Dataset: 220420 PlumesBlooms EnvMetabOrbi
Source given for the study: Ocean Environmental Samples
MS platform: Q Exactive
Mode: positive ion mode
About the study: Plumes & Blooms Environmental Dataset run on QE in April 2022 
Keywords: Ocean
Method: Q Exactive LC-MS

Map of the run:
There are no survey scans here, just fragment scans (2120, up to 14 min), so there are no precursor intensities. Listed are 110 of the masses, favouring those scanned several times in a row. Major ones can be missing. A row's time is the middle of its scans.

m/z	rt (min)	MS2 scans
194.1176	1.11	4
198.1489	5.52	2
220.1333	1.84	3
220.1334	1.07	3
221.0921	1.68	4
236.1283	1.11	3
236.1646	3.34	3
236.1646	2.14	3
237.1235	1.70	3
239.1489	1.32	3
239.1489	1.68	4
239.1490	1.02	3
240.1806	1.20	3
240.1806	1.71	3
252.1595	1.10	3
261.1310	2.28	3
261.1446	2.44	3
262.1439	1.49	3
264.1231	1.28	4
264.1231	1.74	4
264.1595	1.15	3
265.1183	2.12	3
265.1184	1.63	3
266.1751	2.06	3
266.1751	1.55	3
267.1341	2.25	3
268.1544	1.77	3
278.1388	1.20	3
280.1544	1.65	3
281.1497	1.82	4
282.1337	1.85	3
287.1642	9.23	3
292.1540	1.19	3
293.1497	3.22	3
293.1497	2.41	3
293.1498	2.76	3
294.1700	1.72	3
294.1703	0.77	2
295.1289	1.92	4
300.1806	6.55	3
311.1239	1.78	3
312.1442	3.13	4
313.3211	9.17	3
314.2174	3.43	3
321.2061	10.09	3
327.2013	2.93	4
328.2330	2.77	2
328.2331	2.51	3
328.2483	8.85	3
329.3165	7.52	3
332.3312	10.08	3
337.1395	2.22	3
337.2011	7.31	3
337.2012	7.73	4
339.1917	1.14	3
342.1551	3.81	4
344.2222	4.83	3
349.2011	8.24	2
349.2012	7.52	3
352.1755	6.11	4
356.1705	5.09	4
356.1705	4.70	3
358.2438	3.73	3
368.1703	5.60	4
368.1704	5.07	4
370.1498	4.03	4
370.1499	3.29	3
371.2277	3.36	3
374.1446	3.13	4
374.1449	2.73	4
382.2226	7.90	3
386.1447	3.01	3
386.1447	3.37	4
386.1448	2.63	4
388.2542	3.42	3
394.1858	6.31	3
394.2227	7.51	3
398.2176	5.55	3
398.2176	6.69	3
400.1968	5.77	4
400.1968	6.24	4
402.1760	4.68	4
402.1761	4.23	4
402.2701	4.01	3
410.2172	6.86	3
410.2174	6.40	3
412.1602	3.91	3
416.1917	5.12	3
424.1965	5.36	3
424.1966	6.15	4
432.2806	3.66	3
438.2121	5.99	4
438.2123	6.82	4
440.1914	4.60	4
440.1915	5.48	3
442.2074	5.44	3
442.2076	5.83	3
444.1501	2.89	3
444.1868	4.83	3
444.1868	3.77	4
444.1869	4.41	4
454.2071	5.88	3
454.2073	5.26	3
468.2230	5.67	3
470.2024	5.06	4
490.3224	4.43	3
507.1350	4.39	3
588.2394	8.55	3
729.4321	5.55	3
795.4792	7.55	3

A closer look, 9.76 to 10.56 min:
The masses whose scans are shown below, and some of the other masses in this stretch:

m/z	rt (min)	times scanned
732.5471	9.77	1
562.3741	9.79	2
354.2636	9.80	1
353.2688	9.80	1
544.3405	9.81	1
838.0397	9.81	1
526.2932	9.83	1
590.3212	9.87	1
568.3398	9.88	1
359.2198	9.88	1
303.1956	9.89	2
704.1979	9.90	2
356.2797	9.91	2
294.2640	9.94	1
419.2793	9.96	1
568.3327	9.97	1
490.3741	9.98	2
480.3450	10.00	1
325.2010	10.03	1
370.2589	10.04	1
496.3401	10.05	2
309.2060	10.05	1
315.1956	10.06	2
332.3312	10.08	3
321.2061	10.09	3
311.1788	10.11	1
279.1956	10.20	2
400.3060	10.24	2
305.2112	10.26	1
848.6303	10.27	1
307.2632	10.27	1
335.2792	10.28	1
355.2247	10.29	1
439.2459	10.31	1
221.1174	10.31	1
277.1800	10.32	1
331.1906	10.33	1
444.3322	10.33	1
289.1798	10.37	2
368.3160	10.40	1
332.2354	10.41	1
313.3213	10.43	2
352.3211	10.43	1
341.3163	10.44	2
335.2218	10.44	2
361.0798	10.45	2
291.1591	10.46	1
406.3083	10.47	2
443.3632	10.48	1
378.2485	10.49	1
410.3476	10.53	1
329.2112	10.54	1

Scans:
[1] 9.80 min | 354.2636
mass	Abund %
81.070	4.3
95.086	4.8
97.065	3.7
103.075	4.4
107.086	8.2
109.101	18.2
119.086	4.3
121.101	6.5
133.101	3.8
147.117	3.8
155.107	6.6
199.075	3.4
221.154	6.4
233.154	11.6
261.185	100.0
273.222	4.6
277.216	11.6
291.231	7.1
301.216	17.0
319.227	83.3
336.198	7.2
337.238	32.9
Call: C20H36NO4+; most likely C20H32O4 as [M+NH4]+. No structure assigned.
Peak formulas, by exact mass:
- 81.070 C6H9+
- 95.086 C7H11+
- 103.075 C5H11O2+
- 107.086 C8H11+
- 109.101 C8H13+
- 119.086 C9H11+
- 121.101 C9H13+
- 155.107 C9H15O2+
- 221.154 C14H21O2+
- 261.185 C17H25O2+
- 273.222 C19H29O+
- 277.216 C18H29O2+ (C2H7NO2 lost)
- 301.216 C20H29O2+ (2 H2O + NH3 lost)
- 319.227 C20H31O3+ (H2O + NH3 lost)
- 337.238 C20H33O4+ (NH3 lost)

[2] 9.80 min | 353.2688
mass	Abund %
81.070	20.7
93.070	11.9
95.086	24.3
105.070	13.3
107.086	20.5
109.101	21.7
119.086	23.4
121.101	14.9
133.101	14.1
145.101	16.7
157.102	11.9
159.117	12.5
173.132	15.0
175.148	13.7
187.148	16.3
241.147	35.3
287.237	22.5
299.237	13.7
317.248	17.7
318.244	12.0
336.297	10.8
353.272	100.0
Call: Neutral losses: 2 H2O to 317.248, 3 H2O to 299.237. Small ions: 145.101 C11H13+, 121.101 C9H13+, 119.086 C9H11+, 109.101 C8H13+, 107.086 C8H11+, 105.070 C8H9+, 95.086 C7H11+, 93.070 C7H9+, 81.070 C6H9+.

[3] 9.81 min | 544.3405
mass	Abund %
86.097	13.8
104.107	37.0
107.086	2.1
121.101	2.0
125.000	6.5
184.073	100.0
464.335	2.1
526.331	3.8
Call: Level 3: LPC 20:4 | C28H50NO7P | [M+H]+.
Peak formulas, by exact mass:
- 86.097 C5H12N+
- 104.107 C5H14NO+
- 125.000 C2H6O4P+
- 184.073 C5H15NO4P+

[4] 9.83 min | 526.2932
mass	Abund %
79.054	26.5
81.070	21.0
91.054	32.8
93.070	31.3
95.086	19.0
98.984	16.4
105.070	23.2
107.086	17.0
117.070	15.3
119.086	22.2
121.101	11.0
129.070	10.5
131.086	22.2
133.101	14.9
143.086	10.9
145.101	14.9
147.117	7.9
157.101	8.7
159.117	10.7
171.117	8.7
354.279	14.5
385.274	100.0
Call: Ion formula C27H45NO7P+; adduct and structure open.
Peak formulas, by exact mass:
- 79.054 C6H7+
- 81.070 C6H9+
- 91.054 C7H7+
- 93.070 C7H9+
- 95.086 C7H11+
- 98.984 H4O4P+
- 105.070 C8H9+
- 107.086 C8H11+
- 117.070 C9H9+
- 119.086 C9H11+
- 121.101 C9H13+
- 129.070 C10H9+
- 131.086 C10H11+
- 143.086 C11H11+
- 145.101 C11H13+
- 147.117 C11H15+
- 157.101 C12H13+
- 159.117 C12H15+
- 171.117 C13H15+
- 354.279 C24H36NO+
- 385.274 C25H37O3+

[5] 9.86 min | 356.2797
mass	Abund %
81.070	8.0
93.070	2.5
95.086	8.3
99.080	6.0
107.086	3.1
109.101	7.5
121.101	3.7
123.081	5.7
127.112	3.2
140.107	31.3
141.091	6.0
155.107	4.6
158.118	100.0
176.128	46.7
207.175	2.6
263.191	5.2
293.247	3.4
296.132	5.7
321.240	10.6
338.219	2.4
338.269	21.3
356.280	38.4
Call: Ion formula C20H38NO4+; adduct and structure open.
Peak formulas, by exact mass:
- 81.070 C6H9+
- 95.086 C7H11+
- 99.080 C6H11O+
- 109.101 C8H13+
- 123.081 C8H11O+
- 140.107 C8H14NO+
- 141.091 C8H13O2+
- 155.107 C9H15O2+
- 158.118 C8H16NO2+
- 176.128 C8H18NO3+
- 338.269 C20H36NO3+ (H2O lost)
- 356.280 C20H38NO4+ (precursor)

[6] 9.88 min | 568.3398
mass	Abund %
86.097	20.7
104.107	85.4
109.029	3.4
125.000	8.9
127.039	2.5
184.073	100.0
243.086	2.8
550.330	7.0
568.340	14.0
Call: LPC 22:6, C30H50NO7P, [M+H]+; lysophosphatidylcholine by its class-specific fragments.
Peak formulas, by exact mass:
- 86.097 C5H12N+
- 104.107 C5H14NO+
- 125.000 C2H6O4P+
- 184.073 C5H15NO4P+
- 550.330 C30H49NO6P+ (H2O lost)
- 568.340 C30H51NO7P+ (precursor)

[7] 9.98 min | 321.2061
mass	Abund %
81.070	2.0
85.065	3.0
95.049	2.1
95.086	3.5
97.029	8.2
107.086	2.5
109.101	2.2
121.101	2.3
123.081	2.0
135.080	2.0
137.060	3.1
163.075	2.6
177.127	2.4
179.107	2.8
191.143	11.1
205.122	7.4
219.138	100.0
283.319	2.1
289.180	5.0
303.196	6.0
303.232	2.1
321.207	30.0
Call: C19H29O4+; most likely C19H28O4 as [M+H]+. No structure assigned.
Peak formulas, by exact mass:
- 97.029 C5H5O2+
- 191.143 C13H19O+
- 205.122 C13H17O2+
- 219.138 C14H19O2+
- 289.180 C18H25O3+ (CH4O lost)
- 303.196 C19H27O3+ (H2O lost)
- 321.207 C19H29O4+ (precursor)

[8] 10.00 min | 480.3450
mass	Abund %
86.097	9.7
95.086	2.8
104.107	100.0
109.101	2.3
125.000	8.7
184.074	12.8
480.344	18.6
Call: Probably LPC O-16:1, C24H50NO6P, as [M+H]+.
Peak formulas, by exact mass:
- 86.097 C5H12N+
- 104.107 C5H14NO+
- 125.000 C2H6O4P+
- 184.074 C5H15NO4P+
- 480.344 C24H51NO6P+ (precursor)

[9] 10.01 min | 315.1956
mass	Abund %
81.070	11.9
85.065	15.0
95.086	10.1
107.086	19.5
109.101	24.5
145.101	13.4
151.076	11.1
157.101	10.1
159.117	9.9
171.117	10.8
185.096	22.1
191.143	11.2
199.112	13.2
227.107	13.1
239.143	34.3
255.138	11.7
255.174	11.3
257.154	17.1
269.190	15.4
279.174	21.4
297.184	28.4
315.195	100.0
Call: Ion formula C20H27O3+; adduct and structure open.
Peak formulas, by exact mass:
- 81.070 C6H9+
- 85.065 C5H9O+
- 95.086 C7H11+
- 107.086 C8H11+
- 109.101 C8H13+
- 145.101 C11H13+
- 151.076 C9H11O2+
- 157.101 C12H13+
- 159.117 C12H15+
- 171.117 C13H15+
- 185.096 C13H13O+
- 191.143 C13H19O+
- 199.112 C14H15O+
- 227.107 C15H15O2+ (C5H12O lost)
- 239.143 C17H19O+ (C3H8O2 lost)
- 255.138 C17H19O2+ (C3H8O lost)
- 255.174 C18H23O+ (C2H4O2 lost)
- 257.154 C17H21O2+ (C3H6O lost)
- 269.190 C19H25O+ (CH2O2 lost)
- 279.174 C20H23O+ (2 H2O lost)
- 297.184 C20H25O2+ (H2O lost)
- 315.195 C20H27O3+ (precursor)

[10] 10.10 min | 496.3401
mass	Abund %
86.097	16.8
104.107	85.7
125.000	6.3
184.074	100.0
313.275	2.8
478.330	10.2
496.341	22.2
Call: Level 3: LPC 16:0 | C24H50NO7P | [M+H]+.
Peak formulas, by exact mass:
- 86.097 C5H12N+
- 104.107 C5H14NO+
- 125.000 C2H6O4P+
- 184.074 C5H15NO4P+
- 478.330 C24H49NO6P+ (H2O lost)
- 496.341 C24H51NO7P+ (precursor)

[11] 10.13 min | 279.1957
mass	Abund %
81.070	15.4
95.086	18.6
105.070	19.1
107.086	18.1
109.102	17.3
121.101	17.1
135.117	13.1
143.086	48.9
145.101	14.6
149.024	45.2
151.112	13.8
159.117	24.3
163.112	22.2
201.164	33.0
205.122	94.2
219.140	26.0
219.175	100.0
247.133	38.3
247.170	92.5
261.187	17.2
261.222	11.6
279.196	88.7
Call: Ion formula C17H27O3+; adduct and structure open.
Peak formulas, by exact mass:
- 81.070 C6H9+
- 95.086 C7H11+
- 105.070 C8H9+
- 107.086 C8H11+
- 109.102 C8H13+
- 121.101 C9H13+
- 135.117 C10H15+
- 143.086 C11H11+
- 145.101 C11H13+
- 151.112 C10H15O+
- 159.117 C12H15+
- 163.112 C11H15O+
- 201.164 C15H21+ (C2H6O3 lost)
- 205.122 C13H17O2+ (C4H10O lost)
- 219.175 C15H23O+ (C2H4O2 lost)
- 247.170 C16H23O2+ (CH4O lost)
- 279.196 C17H27O3+ (precursor)

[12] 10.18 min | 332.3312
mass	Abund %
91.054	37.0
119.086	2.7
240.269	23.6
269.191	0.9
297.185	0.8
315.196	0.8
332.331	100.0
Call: [M]+ of C23H42N: Benzyl-dimethyl-tetradecylammonium, CCCCCCCCCCCCCC[N+](C)(C)Cc1ccccc1, or an isomer much like it.
Peak formulas, by exact mass:
- 91.054 C7H7+
- 119.086 C9H11+
- 240.269 C16H34N+ (C7H8 lost)
- 332.331 C23H42N+ (precursor)

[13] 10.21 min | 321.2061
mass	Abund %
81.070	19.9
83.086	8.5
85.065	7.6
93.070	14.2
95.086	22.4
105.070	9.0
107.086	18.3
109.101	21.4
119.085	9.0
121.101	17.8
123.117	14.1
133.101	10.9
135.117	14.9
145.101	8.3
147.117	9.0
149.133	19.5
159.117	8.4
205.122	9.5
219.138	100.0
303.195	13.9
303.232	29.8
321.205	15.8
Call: Ion formula C19H29O4+; adduct and structure open.
Peak formulas, by exact mass:
- 81.070 C6H9+
- 83.086 C6H11+
- 85.065 C5H9O+
- 93.070 C7H9+
- 95.086 C7H11+
- 105.070 C8H9+
- 107.086 C8H11+
- 109.101 C8H13+
- 119.085 C9H11+
- 121.101 C9H13+
- 123.117 C9H15+
- 135.117 C10H15+
- 145.101 C11H13+
- 147.117 C11H15+
- 149.133 C11H17+
- 159.117 C12H15+
- 205.122 C13H17O2+
- 219.138 C14H19O2+
- 303.195 C19H27O3+ (H2O lost)
- 321.205 C19H29O4+ (precursor)

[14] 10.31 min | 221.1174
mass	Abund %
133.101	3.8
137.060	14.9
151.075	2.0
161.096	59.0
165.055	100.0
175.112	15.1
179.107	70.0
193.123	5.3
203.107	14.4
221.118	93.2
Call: Ion formula C13H17O3+; adduct and structure open.
Peak formulas, by exact mass:
- 137.060 C8H9O2+ (C5H8O lost)
- 161.096 C11H13O+ (C2H4O2 lost)
- 165.055 C9H9O3+ (C4H8 lost)
- 175.112 C12H15O+ (CH2O2 lost)
- 179.107 C11H15O2+ (C2H2O lost)
- 193.123 C12H17O2+ (CO lost)
- 203.107 C13H15O2+ (H2O lost)
- 221.118 C13H17O3+ (precursor)

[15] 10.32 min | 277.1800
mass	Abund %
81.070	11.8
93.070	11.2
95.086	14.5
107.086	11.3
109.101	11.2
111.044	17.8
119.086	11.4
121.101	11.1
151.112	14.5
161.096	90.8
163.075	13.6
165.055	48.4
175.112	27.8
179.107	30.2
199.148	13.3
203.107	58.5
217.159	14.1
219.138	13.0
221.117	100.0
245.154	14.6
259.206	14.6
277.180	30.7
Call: Ion formula C17H25O3+; adduct and structure open.
Peak formulas, by exact mass:
- 81.070 C6H9+
- 93.070 C7H9+
- 95.086 C7H11+
- 107.086 C8H11+
- 109.101 C8H13+
- 111.044 C6H7O2+
- 119.086 C9H11+
- 121.101 C9H13+
- 151.112 C10H15O+
- 161.096 C11H13O+
- 163.075 C10H11O2+
- 165.055 C9H9O3+
- 175.112 C12H15O+
- 179.107 C11H15O2+ (C6H10O lost)
- 199.148 C15H19+ (C2H6O3 lost)
- 203.107 C13H15O2+ (C4H10O lost)
- 217.159 C15H21O+ (C2H4O2 lost)
- 219.138 C14H19O2+ (C3H6O lost)
- 221.117 C13H17O3+ (C4H8 lost)
- 245.154 C16H21O2+ (CH4O lost)
- 277.180 C17H25O3+ (precursor)

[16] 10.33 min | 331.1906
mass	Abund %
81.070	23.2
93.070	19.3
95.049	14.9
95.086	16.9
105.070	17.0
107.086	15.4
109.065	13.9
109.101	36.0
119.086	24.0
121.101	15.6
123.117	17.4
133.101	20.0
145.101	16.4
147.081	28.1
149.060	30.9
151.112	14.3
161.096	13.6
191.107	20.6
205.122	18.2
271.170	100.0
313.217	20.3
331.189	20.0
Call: Ion formula C20H27O4+; adduct and structure open.
Peak formulas, by exact mass:
- 81.070 C6H9+
- 93.070 C7H9+
- 95.049 C6H7O+
- 95.086 C7H11+
- 105.070 C8H9+
- 107.086 C8H11+
- 109.065 C7H9O+
- 109.101 C8H13+
- 119.086 C9H11+
- 121.101 C9H13+
- 123.117 C9H15+
- 145.101 C11H13+
- 147.081 C10H11O+
- 149.060 C9H9O2+
- 151.112 C10H15O+
- 161.096 C11H13O+
- 191.107 C12H15O2+
- 205.122 C13H17O2+
- 271.170 C18H23O2+ (C2H4O2 lost)
- 331.189 C20H27O4+ (precursor)

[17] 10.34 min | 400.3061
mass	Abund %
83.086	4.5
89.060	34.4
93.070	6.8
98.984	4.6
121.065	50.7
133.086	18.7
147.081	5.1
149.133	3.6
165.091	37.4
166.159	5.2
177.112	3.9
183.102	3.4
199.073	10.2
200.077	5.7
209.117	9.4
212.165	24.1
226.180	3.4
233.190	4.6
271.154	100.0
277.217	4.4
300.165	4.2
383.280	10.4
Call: Ion formula C22H42NO5+; adduct and structure open.
Peak formulas, by exact mass:
- 83.086 C6H11+
- 93.070 C7H9+
- 121.065 C8H9O+
- 147.081 C10H11O+
- 165.091 C10H13O2+
- 166.159 C11H20N+
- 209.117 C12H17O3+
- 212.165 C12H22NO2+
- 271.154 C14H23O5+
- 383.280 C22H39O5+ (NH3 lost)

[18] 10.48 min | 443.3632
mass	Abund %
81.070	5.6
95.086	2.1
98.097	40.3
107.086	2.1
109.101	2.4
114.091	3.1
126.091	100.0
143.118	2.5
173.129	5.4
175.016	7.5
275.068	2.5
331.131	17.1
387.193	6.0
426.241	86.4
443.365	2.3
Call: Ion formula probably C28H47N2O2+.
Peak formulas, by exact mass:
- 81.070 C6H9+
- 98.097 C6H12N+
- 126.091 C7H12NO+
- 173.129 C8H17N2O2+
- 443.365 C28H47N2O2+ (precursor)

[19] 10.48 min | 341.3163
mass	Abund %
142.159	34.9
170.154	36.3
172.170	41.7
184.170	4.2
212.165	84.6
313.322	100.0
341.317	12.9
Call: Ion formula C20H41N2O2+; adduct and structure open.
Peak formulas, by exact mass:
- 142.159 C9H20N+
- 170.154 C10H20NO+
- 172.170 C10H22NO+
- 184.170 C11H22NO+
- 212.165 C12H22NO2+
- 313.322 C19H41N2O+ (CO lost)
- 341.317 C20H41N2O2+ (precursor)

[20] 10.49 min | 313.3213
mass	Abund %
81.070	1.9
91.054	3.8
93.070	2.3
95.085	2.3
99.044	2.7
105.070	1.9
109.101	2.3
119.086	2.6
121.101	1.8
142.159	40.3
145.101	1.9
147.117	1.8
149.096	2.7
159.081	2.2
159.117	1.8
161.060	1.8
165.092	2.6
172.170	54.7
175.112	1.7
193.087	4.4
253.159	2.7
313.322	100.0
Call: C19H41N2O+; most likely C19H40N2O as [M+H]+. No structure assigned.
Peak formulas, by exact mass:
- 91.054 C7H7+
- 93.070 C7H9+
- 95.085 C7H11+
- 109.101 C8H13+
- 119.086 C9H11+
- 142.159 C9H20N+
- 172.170 C10H22NO+
- 313.322 C19H41N2O+ (precursor)

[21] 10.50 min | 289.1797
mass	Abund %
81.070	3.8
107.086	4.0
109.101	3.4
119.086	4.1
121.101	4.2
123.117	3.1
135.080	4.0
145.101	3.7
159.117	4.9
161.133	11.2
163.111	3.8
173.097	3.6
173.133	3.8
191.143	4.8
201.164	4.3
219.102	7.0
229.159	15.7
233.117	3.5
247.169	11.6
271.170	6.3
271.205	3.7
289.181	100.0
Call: Ion formula C18H25O3+; adduct and structure open.
Peak formulas, by exact mass:
- 81.070 C6H9+
- 107.086 C8H11+
- 109.101 C8H13+
- 119.086 C9H11+
- 121.101 C9H13+
- 123.117 C9H15+
- 135.080 C9H11O+
- 145.101 C11H13+
- 159.117 C12H15+
- 161.133 C12H17+
- 163.111 C11H15O+
- 173.097 C12H13O+
- 173.133 C13H17+
- 191.143 C13H19O+ (C5H6O2 lost)
- 201.164 C15H21+ (C3H4O3 lost)
- 219.102 C13H15O3+ (C5H10 lost)
- 229.159 C16H21O+ (C2H4O2 lost)
- 233.117 C14H17O3+ (C4H8 lost)
- 247.169 C16H23O2+ (C2H2O lost)
- 271.170 C18H23O2+ (H2O lost)
- 289.181 C18H25O3+ (precursor)

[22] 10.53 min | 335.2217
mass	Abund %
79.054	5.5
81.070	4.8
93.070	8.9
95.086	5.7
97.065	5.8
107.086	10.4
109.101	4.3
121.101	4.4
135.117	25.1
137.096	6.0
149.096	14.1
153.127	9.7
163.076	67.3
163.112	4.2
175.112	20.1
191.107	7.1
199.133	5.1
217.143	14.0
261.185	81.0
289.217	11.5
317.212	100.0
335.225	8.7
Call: Ion formula C20H31O4+; adduct and structure open.
Peak formulas, by exact mass:
- 79.054 C6H7+
- 81.070 C6H9+
- 93.070 C7H9+
- 95.086 C7H11+
- 97.065 C6H9O+
- 107.086 C8H11+
- 109.101 C8H13+
- 121.101 C9H13+
- 135.117 C10H15+
- 137.096 C9H13O+
- 149.096 C10H13O+
- 153.127 C10H17O+
- 163.076 C10H11O2+
- 163.112 C11H15O+
- 175.112 C12H15O+
- 191.107 C12H15O2+
- 199.133 C11H19O3+
- 217.143 C11H21O4+
- 261.185 C17H25O2+ (C3H6O2 lost)
- 289.217 C19H29O2+ (CH2O2 lost)
- 317.212 C20H29O3+ (H2O lost)
- 335.225 C20H31O4+ (precursor)

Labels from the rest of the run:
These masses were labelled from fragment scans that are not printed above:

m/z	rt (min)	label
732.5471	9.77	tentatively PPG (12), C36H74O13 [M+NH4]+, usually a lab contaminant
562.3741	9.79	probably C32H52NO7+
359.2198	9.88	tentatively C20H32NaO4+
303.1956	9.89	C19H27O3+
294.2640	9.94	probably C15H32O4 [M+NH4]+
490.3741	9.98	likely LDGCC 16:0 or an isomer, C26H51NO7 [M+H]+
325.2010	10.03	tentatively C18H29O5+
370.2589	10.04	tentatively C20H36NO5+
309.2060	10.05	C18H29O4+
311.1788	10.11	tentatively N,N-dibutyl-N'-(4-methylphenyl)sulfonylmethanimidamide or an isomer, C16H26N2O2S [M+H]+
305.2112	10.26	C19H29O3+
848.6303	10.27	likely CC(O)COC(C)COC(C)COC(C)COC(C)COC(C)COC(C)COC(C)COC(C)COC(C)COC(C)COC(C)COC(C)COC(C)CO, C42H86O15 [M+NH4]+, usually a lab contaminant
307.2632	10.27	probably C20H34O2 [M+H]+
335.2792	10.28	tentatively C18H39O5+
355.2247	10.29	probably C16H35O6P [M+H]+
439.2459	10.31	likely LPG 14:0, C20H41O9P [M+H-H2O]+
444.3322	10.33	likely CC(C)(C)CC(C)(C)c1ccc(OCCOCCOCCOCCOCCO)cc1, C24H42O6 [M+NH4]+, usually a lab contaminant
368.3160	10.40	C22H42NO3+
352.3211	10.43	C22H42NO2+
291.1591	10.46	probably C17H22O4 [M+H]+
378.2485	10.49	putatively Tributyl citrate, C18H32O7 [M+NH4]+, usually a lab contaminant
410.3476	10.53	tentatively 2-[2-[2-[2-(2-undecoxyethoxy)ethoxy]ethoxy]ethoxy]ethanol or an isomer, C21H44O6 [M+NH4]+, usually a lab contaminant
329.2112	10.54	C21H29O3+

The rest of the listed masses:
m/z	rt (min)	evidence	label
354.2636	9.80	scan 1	probably C20H32O4 [M+NH4]+
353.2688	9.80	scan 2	unassigned
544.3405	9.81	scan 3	LPC 20:4, C28H50NO7P [M+H]+
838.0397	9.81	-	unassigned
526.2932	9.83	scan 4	C27H45NO7P+
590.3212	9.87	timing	probably [M+Na]+ of the molecule that gives 568.3398 (LPC 22:6)
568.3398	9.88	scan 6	LPC 22:6, C30H50NO7P [M+H]+
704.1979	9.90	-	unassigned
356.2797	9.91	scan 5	C20H38NO4+
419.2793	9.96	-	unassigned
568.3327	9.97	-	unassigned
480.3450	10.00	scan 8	likely LPC O-16:1, C24H50NO6P [M+H]+
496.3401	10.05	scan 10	LPC 16:0, C24H50NO7P [M+H]+
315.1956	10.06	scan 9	C20H27O3+
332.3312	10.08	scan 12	Benzyl-dimethyl-tetradecylammonium or an isomer, C23H42N [M]+, usually a lab contaminant
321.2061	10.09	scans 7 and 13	probably C19H28O4 [M+H]+
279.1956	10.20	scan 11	C17H27O3+
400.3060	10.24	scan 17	C22H42NO5+
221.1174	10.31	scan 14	C13H17O3+
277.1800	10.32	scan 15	C17H25O3+
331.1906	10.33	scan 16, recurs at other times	C20H27O4+ (perhaps background, or a peak's tail)
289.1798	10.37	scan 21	C18H25O3+
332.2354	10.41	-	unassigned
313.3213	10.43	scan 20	probably C19H40N2O [M+H]+
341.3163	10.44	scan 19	C20H41N2O2+
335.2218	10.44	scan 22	C20H31O4+
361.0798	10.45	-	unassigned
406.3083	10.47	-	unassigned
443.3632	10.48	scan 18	tentatively C28H47N2O2+

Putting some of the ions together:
- At 9.88 min, 2 masses probably come from one molecule, LPC 22:6 (C30H50NO7P): 568.3398 [M+H]+ and 590.3212 [M+Na]+.